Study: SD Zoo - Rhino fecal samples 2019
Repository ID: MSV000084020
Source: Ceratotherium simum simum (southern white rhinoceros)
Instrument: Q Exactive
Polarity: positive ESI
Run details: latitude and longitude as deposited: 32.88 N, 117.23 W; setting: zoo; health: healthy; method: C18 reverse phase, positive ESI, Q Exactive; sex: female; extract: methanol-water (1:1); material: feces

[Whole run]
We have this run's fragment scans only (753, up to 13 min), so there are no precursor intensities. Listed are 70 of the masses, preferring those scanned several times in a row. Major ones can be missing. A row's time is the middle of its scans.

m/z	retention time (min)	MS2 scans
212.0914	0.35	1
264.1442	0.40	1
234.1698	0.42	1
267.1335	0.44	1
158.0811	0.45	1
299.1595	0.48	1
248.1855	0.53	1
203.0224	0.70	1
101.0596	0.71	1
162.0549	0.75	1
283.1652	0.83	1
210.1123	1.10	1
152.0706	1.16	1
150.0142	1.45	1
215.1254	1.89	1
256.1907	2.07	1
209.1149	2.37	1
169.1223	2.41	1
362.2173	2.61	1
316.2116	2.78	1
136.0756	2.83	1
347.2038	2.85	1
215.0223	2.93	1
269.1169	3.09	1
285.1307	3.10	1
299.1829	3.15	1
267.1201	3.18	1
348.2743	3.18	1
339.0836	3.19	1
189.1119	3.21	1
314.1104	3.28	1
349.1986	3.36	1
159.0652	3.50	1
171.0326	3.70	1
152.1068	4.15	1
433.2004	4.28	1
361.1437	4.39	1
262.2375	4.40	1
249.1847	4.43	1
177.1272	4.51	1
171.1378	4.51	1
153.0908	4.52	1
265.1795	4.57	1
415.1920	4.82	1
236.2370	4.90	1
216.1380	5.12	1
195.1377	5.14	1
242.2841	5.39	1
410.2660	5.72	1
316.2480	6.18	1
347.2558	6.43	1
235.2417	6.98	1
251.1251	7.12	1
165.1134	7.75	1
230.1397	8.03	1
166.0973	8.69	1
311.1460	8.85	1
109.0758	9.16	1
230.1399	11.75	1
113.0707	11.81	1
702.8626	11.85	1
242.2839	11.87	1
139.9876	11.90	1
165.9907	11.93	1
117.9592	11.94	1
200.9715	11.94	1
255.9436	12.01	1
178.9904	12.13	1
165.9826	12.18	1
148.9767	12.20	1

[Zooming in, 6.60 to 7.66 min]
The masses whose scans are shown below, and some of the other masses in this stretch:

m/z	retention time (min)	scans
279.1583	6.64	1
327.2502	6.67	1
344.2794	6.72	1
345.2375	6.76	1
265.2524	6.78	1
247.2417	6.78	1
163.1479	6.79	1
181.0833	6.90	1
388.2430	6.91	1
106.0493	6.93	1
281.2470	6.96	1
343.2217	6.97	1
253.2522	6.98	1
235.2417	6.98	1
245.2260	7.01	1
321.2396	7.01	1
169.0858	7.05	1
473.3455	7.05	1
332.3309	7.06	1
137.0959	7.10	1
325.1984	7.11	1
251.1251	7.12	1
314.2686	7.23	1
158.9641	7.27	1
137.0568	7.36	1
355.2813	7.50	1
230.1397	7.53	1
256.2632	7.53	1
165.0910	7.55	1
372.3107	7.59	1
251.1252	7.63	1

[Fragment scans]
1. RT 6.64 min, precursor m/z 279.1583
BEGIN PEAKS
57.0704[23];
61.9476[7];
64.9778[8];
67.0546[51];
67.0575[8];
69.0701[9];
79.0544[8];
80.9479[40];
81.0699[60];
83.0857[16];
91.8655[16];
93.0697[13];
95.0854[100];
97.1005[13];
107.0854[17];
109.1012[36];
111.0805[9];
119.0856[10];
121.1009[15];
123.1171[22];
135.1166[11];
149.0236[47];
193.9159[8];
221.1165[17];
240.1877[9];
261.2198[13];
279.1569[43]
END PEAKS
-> C16H23O4+; most likely C16H22O4 as [M+H]+. No structure assigned. This scan alone may not settle the call. Estimated probability 0.82.
Peak assignments:
  57.0704 C4H9+
  67.0546 C5H7+
  69.0701 C5H9+
  79.0544 C6H7+
  81.0699 C6H9+
  83.0857 C6H11+
  93.0697 C7H9+
  95.0854 C7H11+
  97.1005 C7H13+
  107.0854 C8H11+
  109.1012 C8H13+
  111.0805 C7H11O+
  119.0856 C9H11+
  121.1009 C9H13+
  123.1171 C9H15+
  135.1166 C10H15+
  149.0236 C8H5O3+
  221.1165 C13H17O3+ (C3H6O lost)
  279.1569 C16H23O4+ precursor

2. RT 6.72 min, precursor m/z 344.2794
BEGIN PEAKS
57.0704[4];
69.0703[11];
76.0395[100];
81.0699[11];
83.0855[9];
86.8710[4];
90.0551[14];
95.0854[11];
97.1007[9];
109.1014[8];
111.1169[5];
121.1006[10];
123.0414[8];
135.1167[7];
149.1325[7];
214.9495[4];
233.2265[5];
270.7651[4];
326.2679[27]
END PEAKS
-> The ion is C19H38NO4+. Estimated probability 1.00. Class: Carboxylic acids and derivatives.
Peak assignments:
  57.0704 C4H9+
  69.0703 C5H9+
  76.0395 C2H6NO2+
  81.0699 C6H9+
  83.0855 C6H11+
  90.0551 C3H8NO2+
  95.0854 C7H11+
  97.1007 C7H13+
  109.1014 C8H13+
  111.1169 C8H15+
  121.1006 C9H13+
  135.1167 C10H15+
  149.1325 C11H17+
  233.2265 C17H29+
  326.2679 C19H36NO3+ (H2O lost)

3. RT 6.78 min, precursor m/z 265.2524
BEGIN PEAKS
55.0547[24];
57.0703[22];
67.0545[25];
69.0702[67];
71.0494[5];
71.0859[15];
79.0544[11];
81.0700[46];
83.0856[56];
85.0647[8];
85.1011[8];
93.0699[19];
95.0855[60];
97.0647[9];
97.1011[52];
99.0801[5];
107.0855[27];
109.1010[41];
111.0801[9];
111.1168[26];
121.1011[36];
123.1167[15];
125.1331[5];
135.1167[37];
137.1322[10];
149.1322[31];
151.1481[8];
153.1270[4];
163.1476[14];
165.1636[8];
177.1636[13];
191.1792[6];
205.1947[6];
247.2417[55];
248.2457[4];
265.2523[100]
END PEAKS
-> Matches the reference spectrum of FA 18:1: C18H34O2, ion [M+H-H2O]+.
Peak assignments:
  55.0547 C4H7+
  57.0703 C4H9+
  67.0545 C5H7+
  69.0702 C5H9+
  71.0494 C4H7O+
  71.0859 C5H11+
  79.0544 C6H7+
  81.0700 C6H9+
  83.0856 C6H11+
  85.0647 C5H9O+
  85.1011 C6H13+
  93.0699 C7H9+
  95.0855 C7H11+
  97.0647 C6H9O+
  97.1011 C7H13+
  99.0801 C6H11O+
  107.0855 C8H11+
  109.1010 C8H13+
  111.0801 C7H11O+
  111.1168 C8H15+
  121.1011 C9H13+
  123.1167 C9H15+
  125.1331 C9H17+
  135.1167 C10H15+
  137.1322 C10H17+
  149.1322 C11H17+
  151.1481 C11H19+
  153.1270 C10H17O+
  163.1476 C12H19+
  165.1636 C12H21+
  177.1636 C13H21+ (C5H12O lost)
  191.1792 C14H23+ (C4H10O lost)
  247.2417 C18H31+ (H2O lost)
  265.2523 C18H33O+ precursor

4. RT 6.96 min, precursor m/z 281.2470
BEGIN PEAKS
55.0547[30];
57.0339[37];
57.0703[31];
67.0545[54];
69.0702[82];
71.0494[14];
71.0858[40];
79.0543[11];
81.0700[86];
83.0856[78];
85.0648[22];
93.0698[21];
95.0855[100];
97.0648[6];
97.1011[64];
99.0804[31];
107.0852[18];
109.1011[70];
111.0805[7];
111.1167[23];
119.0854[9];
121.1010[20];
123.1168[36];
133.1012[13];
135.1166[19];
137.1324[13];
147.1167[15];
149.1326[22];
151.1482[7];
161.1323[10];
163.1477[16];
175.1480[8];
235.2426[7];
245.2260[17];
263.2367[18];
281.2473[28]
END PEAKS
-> The ion is C18H33O2+. Estimated probability 1.00. Class: Fatty Acyls.
Peak assignments:
  55.0547 C4H7+
  57.0339 C3H5O+
  57.0703 C4H9+
  67.0545 C5H7+
  69.0702 C5H9+
  71.0494 C4H7O+
  71.0858 C5H11+
  79.0543 C6H7+
  81.0700 C6H9+
  83.0856 C6H11+
  85.0648 C5H9O+
  93.0698 C7H9+
  95.0855 C7H11+
  97.0648 C6H9O+
  97.1011 C7H13+
  99.0804 C6H11O+
  107.0852 C8H11+
  109.1011 C8H13+
  111.0805 C7H11O+
  111.1167 C8H15+
  119.0854 C9H11+
  121.1010 C9H13+
  123.1168 C9H15+
  133.1012 C10H13+
  135.1166 C10H15+
  137.1324 C10H17+
  147.1167 C11H15+
  149.1326 C11H17+
  151.1482 C11H19+
  163.1477 C12H19+
  235.2426 C17H31+ (CH2O2 lost)
  245.2260 C18H29+ (2 H2O lost)
  263.2367 C18H31O+ (H2O lost)
  281.2473 C18H33O2+ precursor

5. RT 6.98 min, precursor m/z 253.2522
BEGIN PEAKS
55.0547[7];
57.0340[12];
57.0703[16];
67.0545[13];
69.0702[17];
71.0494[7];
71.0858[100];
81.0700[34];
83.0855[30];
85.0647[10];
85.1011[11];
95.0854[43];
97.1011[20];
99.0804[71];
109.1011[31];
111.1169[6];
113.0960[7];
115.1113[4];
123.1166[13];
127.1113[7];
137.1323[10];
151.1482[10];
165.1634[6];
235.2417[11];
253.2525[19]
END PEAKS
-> The ion is C17H33O+. Estimated probability 1.00.
Peak assignments:
  55.0547 C4H7+
  57.0340 C3H5O+
  57.0703 C4H9+
  67.0545 C5H7+
  69.0702 C5H9+
  71.0494 C4H7O+
  71.0858 C5H11+
  81.0700 C6H9+
  83.0855 C6H11+
  85.0647 C5H9O+
  85.1011 C6H13+
  95.0854 C7H11+
  97.1011 C7H13+
  99.0804 C6H11O+
  109.1011 C8H13+
  111.1169 C8H15+
  113.0960 C7H13O+
  115.1113 C7H15O+
  123.1166 C9H15+
  127.1113 C8H15O+
  137.1323 C10H17+
  151.1482 C11H19+
  165.1634 C12H21+ (C5H12O lost)
  235.2417 C17H31+ (H2O lost)
  253.2525 C17H33O+ precursor

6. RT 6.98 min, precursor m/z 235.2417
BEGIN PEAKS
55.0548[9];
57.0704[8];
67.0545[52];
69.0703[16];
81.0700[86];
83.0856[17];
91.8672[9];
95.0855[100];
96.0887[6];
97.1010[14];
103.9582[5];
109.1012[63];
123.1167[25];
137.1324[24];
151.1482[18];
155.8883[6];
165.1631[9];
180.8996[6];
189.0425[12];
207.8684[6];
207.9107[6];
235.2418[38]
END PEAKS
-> The ion is C17H31+. Estimated probability 1.00.
Possible structures (probability):
  0.07 heptadeca-8,10-dien-7-ol, CCCCCCC=CC=CC(O)CCCCCC as [M+H-H2O]+
  0.07 heptadeca-9,11-dien-8-ol, CCCCCC=CC=CC(O)CCCCCCC as [M+H-H2O]+
  0.07 heptadeca-7,9-dien-6-ol, CCCCCCCC=CC=CC(O)CCCCC as [M+H-H2O]+
  0.07 3Z,6Z,9Z-Heptadecatriene, CCC=CCC=CCC=CCCCCCCC as [M+H]+
  0.72 not listed
Peak assignments:
  55.0548 C4H7+
  57.0704 C4H9+
  67.0545 C5H7+
  69.0703 C5H9+
  81.0700 C6H9+
  83.0856 C6H11+
  95.0855 C7H11+
  97.1010 C7H13+
  109.1012 C8H13+
  123.1167 C9H15+
  137.1324 C10H17+ (C7H14 lost)
  151.1482 C11H19+ (C6H12 lost)
  165.1631 C12H21+ (C5H10 lost)
  235.2418 C17H31+ precursor

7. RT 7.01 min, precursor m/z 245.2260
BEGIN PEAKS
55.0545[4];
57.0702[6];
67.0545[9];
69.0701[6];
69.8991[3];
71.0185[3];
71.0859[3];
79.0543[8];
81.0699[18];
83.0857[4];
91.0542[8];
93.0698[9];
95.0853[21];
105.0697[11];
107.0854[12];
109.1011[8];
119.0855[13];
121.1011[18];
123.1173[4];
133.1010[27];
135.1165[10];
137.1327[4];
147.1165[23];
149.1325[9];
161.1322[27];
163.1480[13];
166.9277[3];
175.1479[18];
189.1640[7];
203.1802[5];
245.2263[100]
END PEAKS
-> The ion is C18H29+. Estimated probability 1.00.
Peak assignments:
  55.0545 C4H7+
  57.0702 C4H9+
  67.0545 C5H7+
  69.0701 C5H9+
  71.0859 C5H11+
  79.0543 C6H7+
  81.0699 C6H9+
  83.0857 C6H11+
  91.0542 C7H7+
  93.0698 C7H9+
  95.0853 C7H11+
  105.0697 C8H9+
  107.0854 C8H11+
  109.1011 C8H13+
  119.0855 C9H11+
  121.1011 C9H13+
  123.1173 C9H15+
  133.1010 C10H13+
  135.1165 C10H15+
  137.1327 C10H17+
  147.1165 C11H15+ (C7H14 lost)
  149.1325 C11H17+ (C7H12 lost)
  161.1322 C12H17+ (C6H12 lost)
  163.1480 C12H19+ (C6H10 lost)
  175.1479 C13H19+ (C5H10 lost)
  189.1640 C14H21+ (C4H8 lost)
  203.1802 C15H23+ (C3H6 lost)
  245.2263 C18H29+ precursor

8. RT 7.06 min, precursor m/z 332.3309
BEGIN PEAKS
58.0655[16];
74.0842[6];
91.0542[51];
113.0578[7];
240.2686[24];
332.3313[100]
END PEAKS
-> Benzyl-dimethyl-tetradecylammonium, CCCCCCCCCCCCCC[N+](C)(C)Cc1ccccc1 or a close isomer (C23H42N, [M]+). Estimated probability 0.95. Class: Benzene and substituted derivatives.
Peak assignments:
  58.0655 C3H8N+
  91.0542 C7H7+
  240.2686 C16H34N+ (C7H8 lost)
  332.3313 C23H42N+ precursor

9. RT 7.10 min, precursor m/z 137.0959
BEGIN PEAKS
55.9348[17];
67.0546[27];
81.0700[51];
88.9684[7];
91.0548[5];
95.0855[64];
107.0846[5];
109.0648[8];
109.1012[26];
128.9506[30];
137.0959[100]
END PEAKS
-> The ion is C9H13O+. Estimated probability 1.00.
Peak assignments:
  67.0546 C5H7+ (C4H6O lost)
  81.0700 C6H9+ (C3H4O lost)
  91.0548 C7H7+ (C2H6O lost)
  95.0855 C7H11+ (C2H2O lost)
  107.0846 C8H11+ (CH2O lost)
  109.0648 C7H9O+ (C2H4 lost)
  109.1012 C8H13+ (CO lost)
  137.0959 C9H13O+ precursor

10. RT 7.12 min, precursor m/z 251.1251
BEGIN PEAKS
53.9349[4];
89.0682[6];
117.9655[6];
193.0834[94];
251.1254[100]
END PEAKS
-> The ion is C12H20NaO4+. Estimated probability 0.94.
Peak assignments:
  193.0834 C9H14NaO3+ (C3H6O lost)
  251.1254 C12H20NaO4+ precursor

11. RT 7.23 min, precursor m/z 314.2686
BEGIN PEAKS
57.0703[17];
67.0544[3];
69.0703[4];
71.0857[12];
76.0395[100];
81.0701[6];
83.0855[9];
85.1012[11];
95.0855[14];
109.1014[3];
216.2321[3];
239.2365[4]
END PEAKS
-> [M+H]+, C18H35NO3, N(CC(=O)O)C(=O)CCCCCCCCCCCCCCC, N-palmitoylglycine [level 2] The spectrum does not place double bonds or branches.
Peak assignments:
  57.0703 C4H9+
  67.0544 C5H7+
  69.0703 C5H9+
  71.0857 C5H11+
  76.0395 C2H6NO2+
  81.0701 C6H9+
  83.0855 C6H11+
  85.1012 C6H13+
  95.0855 C7H11+
  109.1014 C8H13+

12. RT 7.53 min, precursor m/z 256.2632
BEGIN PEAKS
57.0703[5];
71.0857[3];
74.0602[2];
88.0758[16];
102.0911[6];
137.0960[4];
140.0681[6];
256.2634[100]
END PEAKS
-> Palmitamide, CCCCCCCCCCCCCCCC(N)=O or a close isomer (C16H33NO, [M+H]+). Estimated probability 0.93. Class: Fatty Acyls.
Peak assignments:
  57.0703 C4H9+
  71.0857 C5H11+
  74.0602 C3H8NO+
  88.0758 C4H10NO+
  102.0911 C5H12NO+
  256.2634 C16H34NO+ precursor

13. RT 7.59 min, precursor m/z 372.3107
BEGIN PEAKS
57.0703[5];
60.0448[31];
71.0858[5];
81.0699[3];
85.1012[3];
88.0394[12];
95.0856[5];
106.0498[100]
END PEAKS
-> [M+H]+, C21H41NO4, CCCCCCCCCCCCCCCCCC(=O)NC(CO)C(=O)O, Ser-C18:0 [level 2] Chain, branch and double-bond positions are not determined.
Peak assignments:
  57.0703 C4H9+
  60.0448 C2H6NO+
  85.1012 C6H13+
  88.0394 C3H6NO2+
  106.0498 C3H8NO3+

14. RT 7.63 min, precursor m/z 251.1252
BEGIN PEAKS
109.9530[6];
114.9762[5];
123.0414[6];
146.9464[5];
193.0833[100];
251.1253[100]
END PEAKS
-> The ion is C12H20NaO4+. Estimated probability 0.97.
Peak assignments:
  123.0414 C5H8NaO2+
  193.0833 C9H14NaO3+ (C3H6O lost)
  251.1253 C12H20NaO4+ precursor

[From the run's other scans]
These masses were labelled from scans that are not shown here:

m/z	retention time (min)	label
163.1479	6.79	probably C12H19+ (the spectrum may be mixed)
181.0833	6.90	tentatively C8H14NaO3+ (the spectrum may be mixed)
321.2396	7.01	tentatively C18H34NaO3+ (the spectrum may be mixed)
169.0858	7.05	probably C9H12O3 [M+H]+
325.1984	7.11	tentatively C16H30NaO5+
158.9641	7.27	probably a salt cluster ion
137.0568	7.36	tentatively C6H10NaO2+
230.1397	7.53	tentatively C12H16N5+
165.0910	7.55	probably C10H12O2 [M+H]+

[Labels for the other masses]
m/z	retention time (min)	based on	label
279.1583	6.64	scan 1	probably C16H22O4 [M+H]+
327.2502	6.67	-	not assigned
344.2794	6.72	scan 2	C19H38NO4+
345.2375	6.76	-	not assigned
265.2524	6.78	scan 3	putatively FA 18:1, C18H34O2 [M+H-H2O]+
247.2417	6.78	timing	probably [M+H-2H2O]+ of the molecule that gives 265.2524 (putatively FA 18:1)
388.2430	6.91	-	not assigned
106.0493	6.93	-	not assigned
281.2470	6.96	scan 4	C18H33O2+
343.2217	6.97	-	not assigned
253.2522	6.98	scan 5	C17H33O+
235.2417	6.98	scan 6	C17H31+
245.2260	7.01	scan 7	C18H29+
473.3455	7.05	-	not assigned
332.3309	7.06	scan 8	Benzyl-dimethyl-tetradecylammonium or an isomer, C23H42N [M]+, usually a lab contaminant
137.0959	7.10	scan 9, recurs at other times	C9H13O+ (perhaps background, or a peak's tail)
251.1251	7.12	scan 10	C12H20NaO4+
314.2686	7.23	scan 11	putatively N-palmitoylglycine or an isomer, C18H35NO3 [M+H]+
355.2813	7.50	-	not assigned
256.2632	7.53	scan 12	Palmitamide or an isomer, C16H33NO [M+H]+, usually a lab contaminant
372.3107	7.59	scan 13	putatively Ser-C18:0 or an isomer, C21H41NO4 [M+H]+
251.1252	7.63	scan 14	C12H20NaO4+

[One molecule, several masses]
- At 6.78 min, 2 masses probably come from one molecule, putatively FA 18:1 (C18H34O2): 265.2524 [M+H-H2O]+ and 247.2417 [M+H-2H2O]+.